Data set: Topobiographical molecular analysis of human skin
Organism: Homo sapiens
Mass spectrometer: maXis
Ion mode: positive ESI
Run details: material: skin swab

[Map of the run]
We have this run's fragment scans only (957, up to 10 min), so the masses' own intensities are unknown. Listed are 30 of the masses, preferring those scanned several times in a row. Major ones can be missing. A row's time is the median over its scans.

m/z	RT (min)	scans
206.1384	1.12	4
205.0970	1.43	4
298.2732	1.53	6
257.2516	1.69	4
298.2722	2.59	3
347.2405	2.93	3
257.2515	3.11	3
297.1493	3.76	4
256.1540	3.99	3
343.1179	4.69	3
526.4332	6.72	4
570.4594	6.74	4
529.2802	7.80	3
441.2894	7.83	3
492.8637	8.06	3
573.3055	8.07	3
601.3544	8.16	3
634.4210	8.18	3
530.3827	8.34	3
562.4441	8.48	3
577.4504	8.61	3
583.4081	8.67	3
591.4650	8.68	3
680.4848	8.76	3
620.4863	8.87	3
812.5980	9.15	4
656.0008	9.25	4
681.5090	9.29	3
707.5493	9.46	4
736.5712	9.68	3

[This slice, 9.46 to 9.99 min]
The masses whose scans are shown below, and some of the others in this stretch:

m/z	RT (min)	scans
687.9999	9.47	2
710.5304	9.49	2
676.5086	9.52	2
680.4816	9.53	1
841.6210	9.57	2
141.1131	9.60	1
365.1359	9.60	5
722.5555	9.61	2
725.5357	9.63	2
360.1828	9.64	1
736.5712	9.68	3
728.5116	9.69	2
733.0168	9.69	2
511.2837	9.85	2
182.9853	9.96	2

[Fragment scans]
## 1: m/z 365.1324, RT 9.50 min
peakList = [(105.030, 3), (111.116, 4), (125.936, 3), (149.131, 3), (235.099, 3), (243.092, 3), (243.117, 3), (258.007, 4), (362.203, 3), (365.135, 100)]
Best ion formula, uncertain: C20H22NaO5+. A better scan would help confirm this.

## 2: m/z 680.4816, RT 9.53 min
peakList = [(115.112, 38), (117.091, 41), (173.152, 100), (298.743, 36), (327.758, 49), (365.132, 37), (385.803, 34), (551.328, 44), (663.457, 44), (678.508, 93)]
Best ion formula, uncertain: C42H67NO4P+. A better scan would help confirm this.

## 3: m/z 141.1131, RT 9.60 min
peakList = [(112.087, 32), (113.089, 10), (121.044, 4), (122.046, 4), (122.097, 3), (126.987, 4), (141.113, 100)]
[M+H]+ of C6H12N4; best candidate, uncertain: Methenamine, C1N2CN3CN1CN(C2)C3.
Structure candidates for C6H12N4 [M+H]+, most likely first: Methenamine, C1N2CN3CN1CN(C2)C3, p=66%; 1,3,5-triazatricyclo[3.3.1.03,7]nonan-7-amine, NC12CN3CN(CN1C3)C2, p=6%; none of these, p=28%
Peak assignments: 112.087 C5H10N3+ loss of CH3N; 141.113 C6H13N4+ (precursor)

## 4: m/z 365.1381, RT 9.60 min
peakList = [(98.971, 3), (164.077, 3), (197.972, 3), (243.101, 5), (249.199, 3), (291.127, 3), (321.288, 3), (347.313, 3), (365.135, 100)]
Best ion formula, uncertain: C20H22NaO5+. A better scan would help confirm this.

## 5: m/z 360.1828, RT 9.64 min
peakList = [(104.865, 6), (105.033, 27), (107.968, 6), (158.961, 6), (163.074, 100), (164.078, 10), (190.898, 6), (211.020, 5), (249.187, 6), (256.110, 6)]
[M+NH4]+ of C20H22O5; probably Di(propylene glycol) dibenzoate, CC(COCC(C)OC(=O)c1ccccc1)OC(=O)c1ccccc1 or a near isomer. Likely class: Benzene and substituted derivatives.
Structure candidates for C20H22O5 [M+NH4]+, most likely first: Di(propylene glycol) dibenzoate, CC(COCC(C)OC(=O)c1ccccc1)OC(=O)c1ccccc1, p=33%; 2-(2-benzoyloxypropoxy)propyl benzoate, CC(COC(=O)c1ccccc1)OCC(C)OC(=O)c1ccccc1, p=14%; 2-(1-benzoyloxypropan-2-yloxy)propyl benzoate, CC(COC(=O)c1ccccc1)OC(C)COC(=O)c1ccccc1, p=6%; 3-(3-benzoyloxypropoxy)propyl benzoate, O=C(OCCCOCCCOC(=O)c1ccccc1)c1ccccc1, p=4%; none of these, p=43%
Peak assignments: 105.033 C7H5O+; 163.074 C10H11O2+ loss of C10H15NO3; 256.110 C19H14N+

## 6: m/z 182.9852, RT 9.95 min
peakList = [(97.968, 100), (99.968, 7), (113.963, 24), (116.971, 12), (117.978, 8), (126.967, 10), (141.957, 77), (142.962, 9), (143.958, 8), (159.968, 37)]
Likely inorganic or metal-containing ion.

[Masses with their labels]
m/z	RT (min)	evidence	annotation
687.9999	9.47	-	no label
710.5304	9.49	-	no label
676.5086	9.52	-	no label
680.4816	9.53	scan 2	tentatively C42H67NO4P+
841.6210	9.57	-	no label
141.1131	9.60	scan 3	tentatively Methenamine, C6H12N4 [M+H]+, usually a lab contaminant
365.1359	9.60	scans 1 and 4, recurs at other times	tentatively C20H22NaO5+ (perhaps background, or a peak's tail)
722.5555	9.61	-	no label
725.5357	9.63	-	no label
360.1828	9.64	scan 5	likely Di(propylene glycol) dibenzoate or an isomer, C20H22O5 [M+NH4]+, usually a lab contaminant
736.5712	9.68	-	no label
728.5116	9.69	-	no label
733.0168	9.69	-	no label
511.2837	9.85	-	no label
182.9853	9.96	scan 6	probably an inorganic or metal-containing ion